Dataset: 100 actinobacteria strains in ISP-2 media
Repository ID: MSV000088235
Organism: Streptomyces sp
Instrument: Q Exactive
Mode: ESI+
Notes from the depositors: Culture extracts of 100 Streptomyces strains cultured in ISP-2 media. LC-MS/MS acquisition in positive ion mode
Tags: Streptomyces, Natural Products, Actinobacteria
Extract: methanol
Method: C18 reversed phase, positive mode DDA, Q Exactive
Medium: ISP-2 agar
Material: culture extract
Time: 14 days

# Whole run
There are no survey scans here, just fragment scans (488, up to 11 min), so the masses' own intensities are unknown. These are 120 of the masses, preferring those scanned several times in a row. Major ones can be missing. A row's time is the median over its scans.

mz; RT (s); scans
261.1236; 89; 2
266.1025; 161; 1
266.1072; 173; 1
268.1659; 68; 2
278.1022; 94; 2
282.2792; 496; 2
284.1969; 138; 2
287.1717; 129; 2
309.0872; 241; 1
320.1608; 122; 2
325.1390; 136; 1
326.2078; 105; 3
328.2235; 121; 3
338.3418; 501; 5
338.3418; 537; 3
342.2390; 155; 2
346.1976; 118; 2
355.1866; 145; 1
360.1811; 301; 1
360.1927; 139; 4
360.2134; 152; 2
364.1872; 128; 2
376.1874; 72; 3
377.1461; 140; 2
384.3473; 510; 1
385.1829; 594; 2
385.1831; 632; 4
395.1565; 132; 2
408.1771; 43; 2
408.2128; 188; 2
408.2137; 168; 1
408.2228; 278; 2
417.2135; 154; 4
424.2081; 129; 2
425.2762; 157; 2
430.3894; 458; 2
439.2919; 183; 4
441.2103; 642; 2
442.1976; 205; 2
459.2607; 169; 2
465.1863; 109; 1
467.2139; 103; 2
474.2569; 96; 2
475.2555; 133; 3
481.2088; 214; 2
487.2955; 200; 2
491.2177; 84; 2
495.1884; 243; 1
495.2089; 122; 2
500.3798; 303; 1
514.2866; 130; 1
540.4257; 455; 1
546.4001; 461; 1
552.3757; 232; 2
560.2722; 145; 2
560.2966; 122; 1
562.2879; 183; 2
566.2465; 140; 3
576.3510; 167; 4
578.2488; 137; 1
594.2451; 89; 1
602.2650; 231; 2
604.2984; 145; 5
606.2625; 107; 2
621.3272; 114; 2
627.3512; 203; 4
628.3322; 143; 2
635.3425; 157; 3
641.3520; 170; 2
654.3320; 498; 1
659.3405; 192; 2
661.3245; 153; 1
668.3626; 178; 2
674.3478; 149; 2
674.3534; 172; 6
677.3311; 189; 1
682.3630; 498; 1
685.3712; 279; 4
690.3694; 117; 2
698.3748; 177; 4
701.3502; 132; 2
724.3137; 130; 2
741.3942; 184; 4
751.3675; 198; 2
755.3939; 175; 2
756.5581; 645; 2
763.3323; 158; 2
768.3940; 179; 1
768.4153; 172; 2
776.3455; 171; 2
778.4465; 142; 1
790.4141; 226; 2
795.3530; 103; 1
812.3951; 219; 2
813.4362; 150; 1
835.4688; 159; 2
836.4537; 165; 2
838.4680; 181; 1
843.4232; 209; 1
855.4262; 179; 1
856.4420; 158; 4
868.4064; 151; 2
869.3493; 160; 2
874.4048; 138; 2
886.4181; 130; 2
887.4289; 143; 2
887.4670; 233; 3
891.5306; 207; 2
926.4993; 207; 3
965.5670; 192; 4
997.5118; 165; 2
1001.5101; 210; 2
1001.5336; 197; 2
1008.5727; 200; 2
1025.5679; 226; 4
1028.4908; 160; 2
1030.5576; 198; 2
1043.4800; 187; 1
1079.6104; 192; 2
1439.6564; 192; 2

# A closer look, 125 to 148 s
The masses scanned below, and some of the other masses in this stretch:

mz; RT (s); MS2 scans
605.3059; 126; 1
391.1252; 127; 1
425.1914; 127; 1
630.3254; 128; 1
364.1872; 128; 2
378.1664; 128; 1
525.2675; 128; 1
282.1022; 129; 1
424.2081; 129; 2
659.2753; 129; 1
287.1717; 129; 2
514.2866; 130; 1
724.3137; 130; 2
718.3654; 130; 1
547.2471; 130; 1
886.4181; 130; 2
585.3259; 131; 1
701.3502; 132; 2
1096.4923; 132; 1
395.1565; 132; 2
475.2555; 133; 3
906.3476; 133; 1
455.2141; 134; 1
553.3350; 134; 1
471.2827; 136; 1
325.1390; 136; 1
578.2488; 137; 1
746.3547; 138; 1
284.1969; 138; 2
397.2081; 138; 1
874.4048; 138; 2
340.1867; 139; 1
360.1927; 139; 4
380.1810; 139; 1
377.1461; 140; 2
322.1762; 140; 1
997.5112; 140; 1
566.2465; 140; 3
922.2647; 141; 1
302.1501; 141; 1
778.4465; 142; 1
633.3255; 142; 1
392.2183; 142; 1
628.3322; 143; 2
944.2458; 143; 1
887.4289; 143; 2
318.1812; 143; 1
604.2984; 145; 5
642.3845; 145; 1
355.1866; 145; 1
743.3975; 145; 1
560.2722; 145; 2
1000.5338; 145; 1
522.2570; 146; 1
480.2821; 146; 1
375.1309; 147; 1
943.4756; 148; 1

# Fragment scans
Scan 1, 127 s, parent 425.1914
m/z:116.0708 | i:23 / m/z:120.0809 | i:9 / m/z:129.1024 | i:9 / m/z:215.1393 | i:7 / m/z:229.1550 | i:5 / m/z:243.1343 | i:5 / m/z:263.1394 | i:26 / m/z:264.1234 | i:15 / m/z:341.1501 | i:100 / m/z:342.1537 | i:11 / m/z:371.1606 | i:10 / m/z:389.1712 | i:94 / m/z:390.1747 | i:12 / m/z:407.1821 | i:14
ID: Likely formula C20H28N2O8 ([M+H]+, ion C20H29N2O8+).
Peak formulas, by exact mass: 116.0708 C5H10NO2+; 120.0809 C8H10N+; 215.1393 C10H19N2O3+; 229.1550 C11H21N2O3+; 243.1343 C11H19N2O4+; 263.1394 C14H19N2O3+; 264.1234 C14H18NO4+; 341.1501 C19H21N2O4+; 371.1606 C20H23N2O5+; 389.1712 C20H25N2O6+; 407.1821 C20H27N2O7+
Possible structures for C20H28N2O8 [M+H]+ (probability): 0.16 O=C(CNC(Cc1ccccc1)C(=O)N1CCCC1C(=O)O)C(O)C(O)C(O)CO (in silico); 0.03 O=C(O)C1CCCN1C(=O)C(Cc1ccccc1)NCC1(O)OC(CO)C(O)C1O (in silico); 0.81 other

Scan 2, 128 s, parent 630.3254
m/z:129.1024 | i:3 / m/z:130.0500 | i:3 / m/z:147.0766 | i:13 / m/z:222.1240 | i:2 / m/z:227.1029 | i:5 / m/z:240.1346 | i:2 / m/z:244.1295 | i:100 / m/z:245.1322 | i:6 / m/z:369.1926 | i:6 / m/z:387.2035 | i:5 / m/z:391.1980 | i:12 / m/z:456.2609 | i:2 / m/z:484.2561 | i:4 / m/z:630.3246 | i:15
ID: Likely formula C30H43N7O8 ([M+H]+, ion C30H44N7O8+). Likely class: Polypeptides.
Peak formulas, by exact mass: 147.0766 C5H11N2O3+; 391.1980 C19H27N4O5+; 630.3246 C30H44N7O8+ (precursor)
Possible structures for C30H43N7O8 [M+H]+ (probability): 0.23 NCCCCC(NC(=O)C1CCC(=O)N1)C(=O)NC(Cc1ccccc1)C(=O)N1CCCC1C(=O)NC(CCC(N)=O)C(=O)O (in silico); 0.77 other

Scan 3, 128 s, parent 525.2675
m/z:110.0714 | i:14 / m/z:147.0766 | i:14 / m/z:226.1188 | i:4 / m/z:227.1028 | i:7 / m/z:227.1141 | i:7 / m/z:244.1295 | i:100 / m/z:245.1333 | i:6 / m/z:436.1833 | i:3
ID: Likely formula C23H36N6O8 ([M+H]+, ion C23H37N6O8+). Likely class: Polypeptides.
Peak formulas, by exact mass: 110.0714 C5H8N3+; 147.0766 C5H11N2O3+; 227.1141 C9H15N4O3+; 244.1295 C10H18N3O4+
Possible structures for C23H36N6O8 [M+H]+ (probability): 0.06 CC(C)CC(NC(=O)CNC(=O)C1CCC(=O)N1)C(=O)N1CCCC1C(=O)NC(CCC(N)=O)C(=O)O (in silico); 0.04 CCC(C)C(NC(=O)CNC(=O)C1CCC(=O)N1)C(=O)N1CCCC1C(=O)NC(CCC(N)=O)C(=O)O (in silico); 0.90 other

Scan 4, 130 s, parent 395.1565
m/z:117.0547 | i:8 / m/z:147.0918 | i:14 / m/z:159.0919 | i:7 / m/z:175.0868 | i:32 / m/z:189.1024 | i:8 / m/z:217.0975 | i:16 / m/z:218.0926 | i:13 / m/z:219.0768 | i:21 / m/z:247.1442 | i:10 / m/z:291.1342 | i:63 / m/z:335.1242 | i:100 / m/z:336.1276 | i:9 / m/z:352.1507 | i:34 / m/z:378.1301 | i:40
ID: Likely formula C17H22N4O7 ([M+H]+, ion C17H23N4O7+).
Peak formulas, by exact mass: 117.0547 C5H9O3+; 147.0918 C9H11N2+; 159.0919 C10H11N2+; 175.0868 C10H11N2O+; 189.1024 C11H13N2O+; 217.0975 C12H13N2O2+; 218.0926 C11H12N3O2+; 219.0768 C11H11N2O3+; 247.1442 C14H19N2O2+; 291.1342 C15H19N2O4+; 335.1242 C16H19N2O6+; 352.1507 C16H22N3O6+; 378.1301 C17H20N3O7+
Possible structures for C17H22N4O7 [M+H]+ (probability): 0.11 Cc1cc2nc(C(=O)NC(N)=O)c(=O)n(CC(O)C(O)C(O)CO)c2cc1C (in silico); 0.89 other

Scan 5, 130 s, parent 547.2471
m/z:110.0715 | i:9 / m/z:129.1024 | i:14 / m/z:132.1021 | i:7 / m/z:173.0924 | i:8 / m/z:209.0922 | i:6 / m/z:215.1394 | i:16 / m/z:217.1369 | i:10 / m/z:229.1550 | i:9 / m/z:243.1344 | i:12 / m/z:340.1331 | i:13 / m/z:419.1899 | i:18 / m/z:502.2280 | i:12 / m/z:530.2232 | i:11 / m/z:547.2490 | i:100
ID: Likely formula C23H36N6O8 ([M+Na]+, ion C23H36N6NaO8+). Another ion of the same compound would help confirm this.
Peak formulas, by exact mass: 110.0715 C5H8N3+; 132.1021 C6H14NO2+; 173.0924 C7H13N2O3+; 209.0922 C10H13N2O3+; 215.1394 C10H19N2O3+; 502.2280 C22H33N5NaO7+; 530.2232 C23H33N5NaO8+; 547.2490 C23H36N6NaO8+ (precursor)

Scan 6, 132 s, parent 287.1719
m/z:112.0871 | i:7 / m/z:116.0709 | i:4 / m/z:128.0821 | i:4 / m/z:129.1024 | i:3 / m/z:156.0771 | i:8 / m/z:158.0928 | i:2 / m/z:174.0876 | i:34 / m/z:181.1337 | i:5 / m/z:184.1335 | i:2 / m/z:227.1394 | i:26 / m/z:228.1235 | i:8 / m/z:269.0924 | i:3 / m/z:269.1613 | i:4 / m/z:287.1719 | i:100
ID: Likely formula C12H22N4O4 ([M+H]+, ion C12H23N4O4+). Likely class: Carboxylic acids and derivatives.
Peak formulas, by exact mass: 112.0871 C5H10N3+; 116.0709 C5H10NO2+; 128.0821 C5H10N3O+; 156.0771 C6H10N3O2+; 158.0928 C6H12N3O2+; 174.0876 C6H12N3O3+; 181.1337 C10H17N2O+; 184.1335 C10H18NO2+; 227.1394 C11H19N2O3+; 228.1235 C11H18NO4+; 269.1613 C12H21N4O3+; 287.1719 C12H23N4O4+ (precursor)

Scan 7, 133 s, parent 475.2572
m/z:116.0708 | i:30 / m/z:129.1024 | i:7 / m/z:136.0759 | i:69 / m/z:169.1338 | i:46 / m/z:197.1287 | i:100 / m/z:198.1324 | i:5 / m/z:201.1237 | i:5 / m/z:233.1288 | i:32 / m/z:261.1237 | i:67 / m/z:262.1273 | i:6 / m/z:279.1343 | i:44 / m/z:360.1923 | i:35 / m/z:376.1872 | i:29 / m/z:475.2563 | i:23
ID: Likely formula C24H34N4O6 ([M+H]+, ion C24H35N4O6+).
Peak formulas, by exact mass: 116.0708 C5H10NO2+; 136.0759 C8H10NO+; 169.1338 C9H17N2O+; 197.1287 C10H17N2O2+; 201.1237 C9H17N2O3+; 233.1288 C13H17N2O2+; 261.1237 C14H17N2O3+; 279.1343 C14H19N2O4+; 360.1923 C19H26N3O4+; 376.1872 C19H26N3O5+; 475.2563 C24H35N4O6+ (precursor)
Possible structures for C24H34N4O6 [M+H]+ (probability): 0.23 CC(C)C(N)C(=O)N1CCCC1C(=O)NC(Cc1ccc(O)cc1)C(=O)N1CCCC1C(=O)O (in silico); 0.77 other

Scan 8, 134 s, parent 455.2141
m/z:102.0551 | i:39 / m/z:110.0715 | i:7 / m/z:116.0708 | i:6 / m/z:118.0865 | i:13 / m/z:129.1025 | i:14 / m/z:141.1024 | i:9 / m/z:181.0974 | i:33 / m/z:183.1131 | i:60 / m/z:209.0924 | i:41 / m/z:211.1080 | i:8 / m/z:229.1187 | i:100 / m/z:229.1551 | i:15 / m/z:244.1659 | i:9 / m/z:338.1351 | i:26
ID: Composition C20H31N4O8+; not identified further.
Peak formulas, by exact mass: 102.0551 C4H8NO2+; 110.0715 C5H8N3+; 116.0708 C5H10NO2+; 118.0865 C5H12NO2+; 141.1024 C7H13N2O+; 181.0974 C9H13N2O2+; 183.1131 C9H15N2O2+; 209.0924 C10H13N2O3+; 211.1080 C10H15N2O3+; 229.1187 C10H17N2O4+; 229.1551 C11H21N2O3+; 244.1659 C11H22N3O3+; 338.1351 C15H20N3O6+

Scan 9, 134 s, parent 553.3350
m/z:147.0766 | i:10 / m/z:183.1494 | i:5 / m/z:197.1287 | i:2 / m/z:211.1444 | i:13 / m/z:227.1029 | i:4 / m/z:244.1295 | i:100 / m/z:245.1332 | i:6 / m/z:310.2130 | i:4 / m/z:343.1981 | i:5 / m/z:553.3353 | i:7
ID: [M+H]+ of C26H44N6O7; a weak lead is CC(C)CC(N)C(=O)N1CCCC1C(=O)NC(C(=O)N1CCCC1C(=O)NC(CCC(N)=O)C(=O)O)C(C)C or something close to it.
Peak formulas, by exact mass: 147.0766 C5H11N2O3+; 183.1494 C10H19N2O+; 211.1444 C11H19N2O2+; 244.1295 C10H18N3O4+; 343.1981 C15H27N4O5+; 553.3353 C26H45N6O7+ (precursor)

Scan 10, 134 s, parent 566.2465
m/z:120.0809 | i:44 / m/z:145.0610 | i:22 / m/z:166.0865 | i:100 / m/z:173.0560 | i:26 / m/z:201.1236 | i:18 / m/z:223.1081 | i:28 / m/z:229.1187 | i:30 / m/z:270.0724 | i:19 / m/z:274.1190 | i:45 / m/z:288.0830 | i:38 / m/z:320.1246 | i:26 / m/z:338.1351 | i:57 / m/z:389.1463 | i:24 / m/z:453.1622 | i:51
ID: Likely formula C25H35N5O10 ([M+H]+, ion C25H36N5O10+). Likely class: Polypeptides.
Peak formulas, by exact mass: 120.0809 C8H10N+; 145.0610 C5H9N2O3+; 166.0865 C9H12NO2+; 173.0560 C6H9N2O4+; 201.1236 C9H17N2O3+; 223.1081 C11H15N2O3+; 229.1187 C10H17N2O4+; 270.0724 C10H12N3O6+; 274.1190 C14H16N3O3+; 288.0830 C10H14N3O7+; 320.1246 C15H18N3O5+; 338.1351 C15H20N3O6+; 453.1622 C19H25N4O9+

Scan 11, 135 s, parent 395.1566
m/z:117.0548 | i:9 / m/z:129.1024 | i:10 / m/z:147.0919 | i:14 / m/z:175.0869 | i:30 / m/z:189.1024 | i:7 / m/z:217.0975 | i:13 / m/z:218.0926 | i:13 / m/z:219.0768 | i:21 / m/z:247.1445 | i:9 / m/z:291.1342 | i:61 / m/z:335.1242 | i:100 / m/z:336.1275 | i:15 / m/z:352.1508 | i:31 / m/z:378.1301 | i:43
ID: Likely formula C17H22N4O7 ([M+H]+, ion C17H23N4O7+).
Peak formulas, by exact mass: 117.0548 C5H9O3+; 147.0919 C9H11N2+; 175.0869 C10H11N2O+; 189.1024 C11H13N2O+; 217.0975 C12H13N2O2+; 218.0926 C11H12N3O2+; 219.0768 C11H11N2O3+; 247.1445 C14H19N2O2+; 291.1342 C15H19N2O4+; 335.1242 C16H19N2O6+; 352.1508 C16H22N3O6+; 378.1301 C17H20N3O7+
Possible structures for C17H22N4O7 [M+H]+ (probability): 0.11 Cc1cc2nc(C(=O)NC(N)=O)c(=O)n(CC(O)C(O)C(O)CO)c2cc1C (in silico); 0.89 other

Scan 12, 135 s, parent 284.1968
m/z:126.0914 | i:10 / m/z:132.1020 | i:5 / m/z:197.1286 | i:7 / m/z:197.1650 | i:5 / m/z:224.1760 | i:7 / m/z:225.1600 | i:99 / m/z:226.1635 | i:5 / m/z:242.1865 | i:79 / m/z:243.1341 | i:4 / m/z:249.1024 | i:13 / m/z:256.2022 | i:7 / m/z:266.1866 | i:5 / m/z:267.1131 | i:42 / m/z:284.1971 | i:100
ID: Ion formula probably C14H26N3O3+.
Peak formulas, by exact mass: 126.0914 C7H12NO+; 132.1020 C6H14NO2+; 197.1286 C10H17N2O2+; 197.1650 C11H21N2O+; 224.1760 C12H22N3O+; 225.1600 C12H21N2O2+; 242.1865 C12H24N3O2+; 256.2022 C13H26N3O2+; 266.1866 C14H24N3O2+; 284.1971 C14H26N3O3+ (precursor)

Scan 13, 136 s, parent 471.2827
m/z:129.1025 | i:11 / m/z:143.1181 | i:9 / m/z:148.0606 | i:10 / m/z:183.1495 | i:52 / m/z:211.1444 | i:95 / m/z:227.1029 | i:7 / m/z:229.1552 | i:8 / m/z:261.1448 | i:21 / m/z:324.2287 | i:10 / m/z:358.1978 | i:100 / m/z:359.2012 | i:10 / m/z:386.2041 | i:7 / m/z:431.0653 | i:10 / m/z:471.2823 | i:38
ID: Likely formula C22H38N4O7 ([M+H]+, ion C22H39N4O7+). Likely class: Polypeptides.
Peak formulas, by exact mass: 143.1181 C7H15N2O+; 148.0606 C5H10NO4+; 183.1495 C10H19N2O+; 211.1444 C11H19N2O2+; 227.1029 C10H15N2O4+; 229.1552 C11H21N2O3+; 261.1448 C11H21N2O5+; 324.2287 C17H30N3O3+; 358.1978 C16H28N3O6+; 471.2823 C22H39N4O7+ (precursor)

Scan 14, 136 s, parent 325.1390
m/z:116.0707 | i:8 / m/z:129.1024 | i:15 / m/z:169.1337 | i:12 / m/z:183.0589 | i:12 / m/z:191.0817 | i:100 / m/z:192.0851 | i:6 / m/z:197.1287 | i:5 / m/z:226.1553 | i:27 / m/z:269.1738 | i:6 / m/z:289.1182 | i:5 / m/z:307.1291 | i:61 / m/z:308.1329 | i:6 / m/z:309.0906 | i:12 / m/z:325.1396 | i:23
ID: Tentatively Quinoxalinedione + 2Methyl +, Cc1cc2[nH]c(=O)c(=O)n(CC(O)C(O)C(O)CO)c2cc1C (C15H20N2O6, [M+H]+). Likely class: Diazanaphthalenes.
Peak formulas, by exact mass: 116.0707 C5H10NO2+; 169.1337 C9H17N2O+; 191.0817 C10H11N2O2+; 197.1287 C10H17N2O2+; 289.1182 C15H17N2O4+; 307.1291 C15H19N2O5+; 325.1396 C15H21N2O6+ (precursor)
Possible structures for C15H20N2O6 [M+H]+ (probability): 0.55 Quinoxalinedione + 2Methyl +, Cc1cc2[nH]c(=O)c(=O)n(CC(O)C(O)C(O)CO)c2cc1C; 0.04 CC1NC(=O)c2ccccc2N(CC(O)C(O)C(O)CO)C1=O; 0.04 Cc1cc2[nH]c(=O)c(=O)[nH]c2c(CC(O)C(O)C(O)CO)c1C; 0.37 other

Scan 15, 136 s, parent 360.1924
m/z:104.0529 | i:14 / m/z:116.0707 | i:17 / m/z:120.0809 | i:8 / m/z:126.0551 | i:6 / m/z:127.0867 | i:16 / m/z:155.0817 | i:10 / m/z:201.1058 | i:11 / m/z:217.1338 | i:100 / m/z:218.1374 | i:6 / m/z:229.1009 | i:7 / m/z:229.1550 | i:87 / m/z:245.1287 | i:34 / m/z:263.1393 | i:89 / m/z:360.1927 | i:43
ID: [M+H]+ of C19H25N3O4; probably Pro-Phe-Pro, O=C(NC(Cc1ccccc1)C(=O)N1CCCC1C(=O)O)C1CCCN1 or a near isomer. Likely class: Polypeptides.
Peak formulas, by exact mass: 116.0707 C5H10NO2+; 120.0809 C8H10N+; 126.0551 C6H8NO2+; 127.0867 C6H11N2O+; 155.0817 C7H11N2O2+; 217.1338 C13H17N2O+; 229.1009 C18H13+; 229.1550 C11H21N2O3+; 245.1287 C14H17N2O2+; 263.1393 C14H19N2O3+; 360.1927 C19H26N3O4+ (precursor)

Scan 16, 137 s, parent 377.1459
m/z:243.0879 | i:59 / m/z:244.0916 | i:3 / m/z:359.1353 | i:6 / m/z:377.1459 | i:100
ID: [M+H]+ of C17H20N4O6, probably Riboflavin, Cc1cc2nc3c(=O)[nH]c(=O)nc-3n(CC(O)C(O)C(O)CO)c2cc1C. Likely class: Pteridines and derivatives.
Peak formulas, by exact mass: 243.0879 C12H11N4O2+; 359.1353 C17H19N4O5+; 377.1459 C17H21N4O6+ (precursor)
Possible structures for C17H20N4O6 [M+H]+ (probability): 0.90 Riboflavin, Cc1cc2nc3c(=O)[nH]c(=O)nc-3n(CC(O)C(O)C(O)CO)c2cc1C; 0.10 other

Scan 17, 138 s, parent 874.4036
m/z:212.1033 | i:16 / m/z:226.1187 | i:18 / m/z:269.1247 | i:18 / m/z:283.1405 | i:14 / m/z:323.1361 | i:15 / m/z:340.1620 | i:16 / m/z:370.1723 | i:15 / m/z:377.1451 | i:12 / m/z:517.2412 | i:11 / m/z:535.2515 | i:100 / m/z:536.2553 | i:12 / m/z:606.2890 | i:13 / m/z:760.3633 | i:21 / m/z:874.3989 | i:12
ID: Ion formula probably C38H56N11O13+.
Peak formulas, by exact mass: 212.1033 C9H14N3O3+; 226.1187 C10H16N3O3+; 760.3633 C34H50N9O11+; 874.3989 C38H56N11O13+ (precursor)

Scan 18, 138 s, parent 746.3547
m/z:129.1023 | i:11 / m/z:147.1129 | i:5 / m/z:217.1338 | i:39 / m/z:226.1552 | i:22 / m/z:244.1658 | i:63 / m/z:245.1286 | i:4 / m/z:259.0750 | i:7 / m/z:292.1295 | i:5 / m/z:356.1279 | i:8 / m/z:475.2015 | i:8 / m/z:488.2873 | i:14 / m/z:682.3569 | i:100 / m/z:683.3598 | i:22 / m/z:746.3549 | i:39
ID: Likely formula C35H51N7O9S ([M+H]+, ion C35H52N7O9S+). Likely class: Polypeptides.
Peak formulas, by exact mass: 147.1129 C6H15N2O2+; 217.1338 C13H17N2O+; 226.1552 C11H20N3O2+; 244.1658 C11H22N3O3+; 245.1286 C14H17N2O2+; 746.3549 C35H52N7O9S+ (precursor)
Possible structures for C35H51N7O9S [M+H]+ (probability): 0.20 CS(=O)CCC(NC(=O)C1CCC(=O)N1)C(=O)N1CCCC1C(=O)NC(Cc1ccccc1)C(=O)N1CCCC1C(=O)NC(CCCCN)C(=O)O (in silico); 0.80 other

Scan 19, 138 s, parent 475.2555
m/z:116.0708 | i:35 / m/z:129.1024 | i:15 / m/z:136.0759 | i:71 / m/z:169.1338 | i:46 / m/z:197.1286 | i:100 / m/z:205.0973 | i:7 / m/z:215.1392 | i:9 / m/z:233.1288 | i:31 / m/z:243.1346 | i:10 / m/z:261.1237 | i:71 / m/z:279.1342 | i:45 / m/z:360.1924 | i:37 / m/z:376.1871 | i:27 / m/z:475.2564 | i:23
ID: Likely formula C24H34N4O6 ([M+H]+, ion C24H35N4O6+). Likely class: Polypeptides.
Peak formulas, by exact mass: 116.0708 C5H10NO2+; 136.0759 C8H10NO+; 169.1338 C9H17N2O+; 197.1286 C10H17N2O2+; 205.0973 C11H13N2O2+; 215.1392 C10H19N2O3+; 233.1288 C13H17N2O2+; 243.1346 C11H19N2O4+; 261.1237 C14H17N2O3+; 279.1342 C14H19N2O4+; 360.1924 C19H26N3O4+; 376.1871 C19H26N3O5+; 475.2564 C24H35N4O6+ (precursor)
Possible structures for C24H34N4O6 [M+H]+ (probability): 0.23 CC(C)C(N)C(=O)N1CCCC1C(=O)NC(Cc1ccc(O)cc1)C(=O)N1CCCC1C(=O)O (in silico); 0.77 other

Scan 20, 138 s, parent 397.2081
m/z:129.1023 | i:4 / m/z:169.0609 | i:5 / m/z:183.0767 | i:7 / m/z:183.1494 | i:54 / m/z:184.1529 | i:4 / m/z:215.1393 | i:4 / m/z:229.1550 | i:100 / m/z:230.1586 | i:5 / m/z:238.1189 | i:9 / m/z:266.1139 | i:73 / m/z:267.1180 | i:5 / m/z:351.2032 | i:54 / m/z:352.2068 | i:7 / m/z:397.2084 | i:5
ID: Likely formula C18H28N4O6 ([M+H]+, ion C18H29N4O6+). Likely class: Polypeptides.
Peak formulas, by exact mass: 169.0609 C7H9N2O3+; 183.0767 C8H11N2O3+; 183.1494 C10H19N2O+; 215.1393 C10H19N2O3+; 229.1550 C11H21N2O3+; 238.1189 C11H16N3O3+; 266.1139 C12H16N3O4+; 351.2032 C17H27N4O4+; 397.2084 C18H29N4O6+ (precursor)
Possible structures for C18H28N4O6 [M+H]+ (probability): 0.18 CCC(C)C(NC(=O)C1CCCN1C(=O)CNC(=O)C1CCC(=O)N1)C(=O)O (in silico); 0.05 CC(C)CC(NC(=O)C1CCCN1C(=O)CNC(=O)C1CCC(=O)N1)C(=O)O (in silico); 0.77 other

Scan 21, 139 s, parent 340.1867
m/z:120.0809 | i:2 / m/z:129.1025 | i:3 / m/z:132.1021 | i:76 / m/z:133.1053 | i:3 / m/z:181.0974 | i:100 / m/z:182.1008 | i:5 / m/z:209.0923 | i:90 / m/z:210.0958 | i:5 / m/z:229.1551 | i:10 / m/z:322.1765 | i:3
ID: Likely formula C16H25N3O5 ([M+H]+, ion C16H26N3O5+).
Peak formulas, by exact mass: 132.1021 C6H14NO2+; 181.0974 C9H13N2O2+; 209.0923 C10H13N2O3+; 229.1551 C11H21N2O3+
Possible structures for C16H25N3O5 [M+H]+ (probability): 0.07 CCC(C)C(NC(=O)C1CCCN1C(=O)C1CCC(=O)N1)C(=O)O (in silico); 0.04 CC(C)CC(NC(=O)C1CCCN1C(=O)C1CCC(=O)N1)C(=O)O (in silico); 0.89 other

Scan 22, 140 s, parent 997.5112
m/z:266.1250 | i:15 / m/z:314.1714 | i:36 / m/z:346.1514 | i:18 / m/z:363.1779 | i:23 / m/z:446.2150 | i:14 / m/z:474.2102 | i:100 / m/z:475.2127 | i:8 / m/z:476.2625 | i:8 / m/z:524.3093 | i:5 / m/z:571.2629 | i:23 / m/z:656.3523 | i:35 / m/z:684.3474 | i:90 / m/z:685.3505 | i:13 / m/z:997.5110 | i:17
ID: Likely formula C46H68N12O13 ([M+H]+, ion C46H69N12O13+).
Peak formulas, by exact mass: 266.1250 C11H16N5O3+; 997.5110 C46H69N12O13+ (precursor)
Possible structures for C46H68N12O13 [M+H]+ (probability): 0.08 CC(C)CC(NC(=O)C1CCCN1C(=O)C(CCC(N)=O)NC(=O)C(Cc1cnc[nH]1)NC(=O)C1CCCN1C(=O)C1CCC(=O)N1)C(=O)N1CCCC1C(=O)N1CCCC1C(=O)NC(C(=O)O)C(C)O (in silico); 0.03 CCC(C)C(NC(=O)C1CCCN1C(=O)C(CCC(N)=O)NC(=O)C(Cc1cnc[nH]1)NC(=O)C1CCCN1C(=O)C1CCC(=O)N1)C(=O)N1CCCC1C(=O)N1CCCC1C(=O)NC(C(=O)O)C(C)O (in silico); 0.89 other

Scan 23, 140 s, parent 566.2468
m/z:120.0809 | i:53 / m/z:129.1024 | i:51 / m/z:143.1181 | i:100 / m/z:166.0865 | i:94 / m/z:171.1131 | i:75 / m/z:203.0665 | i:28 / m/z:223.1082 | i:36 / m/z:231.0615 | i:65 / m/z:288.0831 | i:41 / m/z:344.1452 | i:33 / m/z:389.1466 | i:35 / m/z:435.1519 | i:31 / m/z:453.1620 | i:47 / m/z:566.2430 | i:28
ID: Likely formula C25H35N5O10 ([M+H]+, ion C25H36N5O10+).
Peak formulas, by exact mass: 120.0809 C8H10N+; 143.1181 C7H15N2O+; 166.0865 C9H12NO2+; 171.1131 C8H15N2O2+; 203.0665 C7H11N2O5+; 223.1082 C11H15N2O3+; 231.0615 C8H11N2O6+; 288.0831 C10H14N3O7+; 344.1452 C14H22N3O7+; 389.1466 C18H21N4O6+; 435.1519 C19H23N4O8+; 453.1620 C19H25N4O9+; 566.2430 C25H36N5O10+ (precursor)

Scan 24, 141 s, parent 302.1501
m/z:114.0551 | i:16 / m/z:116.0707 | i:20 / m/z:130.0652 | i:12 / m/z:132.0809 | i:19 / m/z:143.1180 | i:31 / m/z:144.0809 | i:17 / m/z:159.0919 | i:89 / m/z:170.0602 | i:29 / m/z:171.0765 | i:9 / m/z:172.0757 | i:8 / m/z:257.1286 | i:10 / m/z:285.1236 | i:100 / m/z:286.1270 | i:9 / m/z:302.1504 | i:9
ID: [M+H]+ of C16H19N3O3. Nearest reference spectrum trp-pro, NC(Cc1c[nH]c2ccccc12)C(=O)N1CCCC1C(=O)O; the fit is partial, so an isomer is as likely. Compound class: Carboxylic acids and derivatives.
Peak formulas, by exact mass: 132.0809 C9H10N+; 144.0809 C10H10N+; 159.0919 C10H11N2+; 170.0602 C11H8NO+; 257.1286 C15H17N2O2+; 285.1236 C16H17N2O3+; 302.1504 C16H20N3O3+ (precursor)

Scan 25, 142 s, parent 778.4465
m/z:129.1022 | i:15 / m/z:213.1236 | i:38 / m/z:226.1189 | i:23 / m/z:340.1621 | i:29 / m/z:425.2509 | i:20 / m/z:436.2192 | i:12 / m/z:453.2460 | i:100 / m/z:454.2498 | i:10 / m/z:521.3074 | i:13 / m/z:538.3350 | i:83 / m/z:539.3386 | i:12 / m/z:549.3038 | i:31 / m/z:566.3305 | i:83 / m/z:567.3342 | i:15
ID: [M+H]+ of C36H59N9O10; a weak lead is CCC(C)C(NC(=O)C(CC(N)=O)NC(=O)C(CCC(N)=O)NC(=O)C1CCCN1C(=O)C(N)CC(C)C)C(=O)N1CCCC1C(=O)N1CCCC1C(=O)O or something close to it. Likely class: Polypeptides.
Peak formulas, by exact mass: 213.1236 C10H17N2O3+; 226.1189 C10H16N3O3+
Possible structures for C36H59N9O10 [M+H]+ (probability): 0.24 CCC(C)C(NC(=O)C(CC(N)=O)NC(=O)C(CCC(N)=O)NC(=O)C1CCCN1C(=O)C(N)CC(C)C)C(=O)N1CCCC1C(=O)N1CCCC1C(=O)O; 0.76 other

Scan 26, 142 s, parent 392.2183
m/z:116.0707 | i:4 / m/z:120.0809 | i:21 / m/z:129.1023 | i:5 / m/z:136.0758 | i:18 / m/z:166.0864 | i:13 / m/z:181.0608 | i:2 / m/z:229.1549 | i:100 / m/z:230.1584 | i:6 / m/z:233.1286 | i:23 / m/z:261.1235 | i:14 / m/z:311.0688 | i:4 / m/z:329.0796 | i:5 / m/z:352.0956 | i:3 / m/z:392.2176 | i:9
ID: [M+H]+ of C20H29N3O5; a weak lead is Tyr-Pro-Ile, CCC(C)C(NC(=O)C1CCCN1C(=O)C(N)Cc1ccc(O)cc1)C(=O)O or something close to it.
Peak formulas, by exact mass: 116.0707 C5H10NO2+; 120.0809 C8H10N+; 136.0758 C8H10NO+; 166.0864 C9H12NO2+; 229.1549 C11H21N2O3+; 233.1286 C13H17N2O2+; 261.1235 C14H17N2O3+; 392.2176 C20H30N3O5+ (precursor)

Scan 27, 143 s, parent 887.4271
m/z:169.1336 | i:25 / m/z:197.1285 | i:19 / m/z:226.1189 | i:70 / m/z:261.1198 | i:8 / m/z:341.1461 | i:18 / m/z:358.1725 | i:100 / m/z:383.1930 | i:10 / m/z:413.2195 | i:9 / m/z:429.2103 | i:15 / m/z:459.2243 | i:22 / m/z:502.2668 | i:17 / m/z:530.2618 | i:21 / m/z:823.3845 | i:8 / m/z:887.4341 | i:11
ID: Ion formula probably C40H59N10O13+.
Peak formulas, by exact mass: 169.1336 C9H17N2O+; 197.1285 C10H17N2O2+; 226.1189 C10H16N3O3+; 887.4341 C40H59N10O13+ (precursor)

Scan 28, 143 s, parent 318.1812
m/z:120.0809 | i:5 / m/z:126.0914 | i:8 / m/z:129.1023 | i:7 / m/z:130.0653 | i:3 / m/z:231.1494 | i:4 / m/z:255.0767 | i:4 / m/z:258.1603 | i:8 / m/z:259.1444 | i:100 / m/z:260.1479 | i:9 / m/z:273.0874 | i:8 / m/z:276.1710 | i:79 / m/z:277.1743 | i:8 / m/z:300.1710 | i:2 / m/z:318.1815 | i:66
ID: Likely formula C17H23N3O3 ([M+H]+, ion C17H24N3O3+). Likely class: Carboxylic acids and derivatives.
Peak formulas, by exact mass: 120.0809 C8H10N+; 126.0914 C7H12NO+; 258.1603 C15H20N3O+; 259.1444 C15H19N2O2+; 276.1710 C15H22N3O2+; 318.1815 C17H24N3O3+ (precursor)
Possible structures for C17H23N3O3 [M+H]+ (probability): 0.17 CC(=O)NCCCCC1NC(=O)C(Cc2ccccc2)NC1=O (in silico); 0.83 other

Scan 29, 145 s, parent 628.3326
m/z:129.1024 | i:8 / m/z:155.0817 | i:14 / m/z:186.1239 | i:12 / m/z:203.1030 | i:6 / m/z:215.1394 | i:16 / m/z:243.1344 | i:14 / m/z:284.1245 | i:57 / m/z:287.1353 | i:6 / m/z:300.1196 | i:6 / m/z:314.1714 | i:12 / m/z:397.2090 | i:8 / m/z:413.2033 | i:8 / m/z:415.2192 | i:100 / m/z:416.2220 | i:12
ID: Likely formula C27H45N7O10 ([M+H]+, ion C27H46N7O10+).
Peak formulas, by exact mass: 155.0817 C7H11N2O2+; 186.1239 C8H16N3O2+; 215.1394 C10H19N2O3+; 287.1353 C11H19N4O5+; 413.2033 C18H29N4O7+; 415.2192 C18H31N4O7+
Possible structures for C27H45N7O10 [M+H]+ (probability): 0.08 CCC(C)C(NC(=O)C(CCC(=O)O)NC(=O)CNC(=O)C1CCCN1C(=O)C(NC(=O)C(N)CC(N)=O)C(C)C)C(=O)O (in silico); 0.03 CC(C)CC(NC(=O)C(CCC(=O)O)NC(=O)CNC(=O)C1CCCN1C(=O)C(NC(=O)C(N)CC(N)=O)C(C)C)C(=O)O (in silico); 0.89 other

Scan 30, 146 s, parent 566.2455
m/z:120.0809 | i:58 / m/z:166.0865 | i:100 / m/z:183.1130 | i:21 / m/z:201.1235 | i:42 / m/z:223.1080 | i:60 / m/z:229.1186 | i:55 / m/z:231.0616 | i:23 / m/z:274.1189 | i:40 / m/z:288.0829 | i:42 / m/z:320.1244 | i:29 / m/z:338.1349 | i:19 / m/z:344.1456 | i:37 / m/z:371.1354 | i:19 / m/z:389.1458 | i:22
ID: Likely formula C25H35N5O10 ([M+H]+, ion C25H36N5O10+). Likely class: Polypeptides.
Peak formulas, by exact mass: 120.0809 C8H10N+; 166.0865 C9H12NO2+; 183.1130 C9H15N2O2+; 201.1235 C9H17N2O3+; 223.1080 C11H15N2O3+; 229.1186 C10H17N2O4+; 231.0616 C8H11N2O6+; 274.1189 C14H16N3O3+; 288.0829 C10H14N3O7+; 320.1244 C15H18N3O5+; 338.1349 C15H20N3O6+; 344.1456 C14H22N3O7+

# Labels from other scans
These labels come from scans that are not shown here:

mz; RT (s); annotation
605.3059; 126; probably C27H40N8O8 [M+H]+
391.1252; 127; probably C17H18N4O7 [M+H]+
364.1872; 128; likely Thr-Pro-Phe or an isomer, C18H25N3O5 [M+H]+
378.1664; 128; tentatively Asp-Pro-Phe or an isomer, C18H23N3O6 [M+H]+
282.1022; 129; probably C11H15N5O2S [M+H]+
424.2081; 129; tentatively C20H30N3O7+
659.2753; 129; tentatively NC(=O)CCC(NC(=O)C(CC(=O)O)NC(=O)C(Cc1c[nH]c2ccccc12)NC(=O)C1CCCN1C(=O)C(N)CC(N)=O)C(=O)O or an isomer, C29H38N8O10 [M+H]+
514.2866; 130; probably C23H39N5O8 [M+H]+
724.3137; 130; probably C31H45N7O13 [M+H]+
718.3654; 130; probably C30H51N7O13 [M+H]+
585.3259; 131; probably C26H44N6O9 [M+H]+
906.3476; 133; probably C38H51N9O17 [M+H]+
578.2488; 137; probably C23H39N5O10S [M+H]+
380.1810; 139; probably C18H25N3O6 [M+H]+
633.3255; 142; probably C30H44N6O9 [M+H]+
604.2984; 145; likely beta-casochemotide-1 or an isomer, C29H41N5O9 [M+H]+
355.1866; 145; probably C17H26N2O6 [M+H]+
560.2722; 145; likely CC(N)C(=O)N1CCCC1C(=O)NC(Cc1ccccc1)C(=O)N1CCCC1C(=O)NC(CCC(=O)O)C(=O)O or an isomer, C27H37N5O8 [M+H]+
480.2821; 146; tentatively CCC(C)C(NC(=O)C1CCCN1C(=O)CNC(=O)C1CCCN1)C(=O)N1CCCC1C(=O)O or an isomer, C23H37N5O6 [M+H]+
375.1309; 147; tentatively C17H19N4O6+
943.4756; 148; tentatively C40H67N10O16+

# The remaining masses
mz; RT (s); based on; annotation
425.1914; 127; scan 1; probably C20H28N2O8 [M+H]+
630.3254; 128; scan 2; probably C30H43N7O8 [M+H]+
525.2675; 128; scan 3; probably C23H36N6O8 [M+H]+
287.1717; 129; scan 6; probably C12H22N4O4 [M+H]+
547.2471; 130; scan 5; probably C23H36N6O8 [M+Na]+
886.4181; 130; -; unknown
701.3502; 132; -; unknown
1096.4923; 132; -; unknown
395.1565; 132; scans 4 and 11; probably C17H22N4O7 [M+H]+
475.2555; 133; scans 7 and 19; probably C24H34N4O6 [M+H]+
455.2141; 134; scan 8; C20H31N4O8+
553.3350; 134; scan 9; tentatively CC(C)CC(N)C(=O)N1CCCC1C(=O)NC(C(=O)N1CCCC1C(=O)NC(CCC(N)=O)C(=O)O)C(C)C or an isomer, C26H44N6O7 [M+H]+
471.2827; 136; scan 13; probably C22H38N4O7 [M+H]+
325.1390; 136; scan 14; tentatively Quinoxalinedione + 2Methyl +, C15H20N2O6 [M+H]+
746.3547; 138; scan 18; probably C35H51N7O9S [M+H]+
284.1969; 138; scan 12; tentatively C14H26N3O3+
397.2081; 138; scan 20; probably C18H28N4O6 [M+H]+
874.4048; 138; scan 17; tentatively C38H56N11O13+
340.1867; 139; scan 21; probably C16H25N3O5 [M+H]+
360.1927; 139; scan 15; likely Pro-Phe-Pro or an isomer, C19H25N3O4 [M+H]+
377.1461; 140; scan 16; likely Riboflavin, C17H20N4O6 [M+H]+
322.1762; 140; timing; probably [M+H-H2O]+ of the molecule that gives 340.1867 (C16H25N3O5)
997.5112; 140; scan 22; probably C46H68N12O13 [M+H]+
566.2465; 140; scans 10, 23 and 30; probably C25H35N5O10 [M+H]+
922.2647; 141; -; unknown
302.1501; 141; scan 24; tentatively trp-pro or an isomer, C16H19N3O3 [M+H]+
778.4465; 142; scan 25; tentatively CCC(C)C(NC(=O)C(CC(N)=O)NC(=O)C(CCC(N)=O)NC(=O)C1CCCN1C(=O)C(N)CC(C)C)C(=O)N1CCCC1C(=O)N1CCCC1C(=O)O or an isomer, C36H59N9O10 [M+H]+
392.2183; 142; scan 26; tentatively Tyr-Pro-Ile or an isomer, C20H29N3O5 [M+H]+
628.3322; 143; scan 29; probably C27H45N7O10 [M+H]+
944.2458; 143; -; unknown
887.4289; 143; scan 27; tentatively C40H59N10O13+
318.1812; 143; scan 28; probably C17H23N3O3 [M+H]+
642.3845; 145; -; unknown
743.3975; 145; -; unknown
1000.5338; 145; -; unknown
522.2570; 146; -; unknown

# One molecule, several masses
- At 139 s, 2 masses probably come from one molecule, C16H25N3O5: 340.1867 [M+H]+ and 322.1762 [M+H-H2O]+.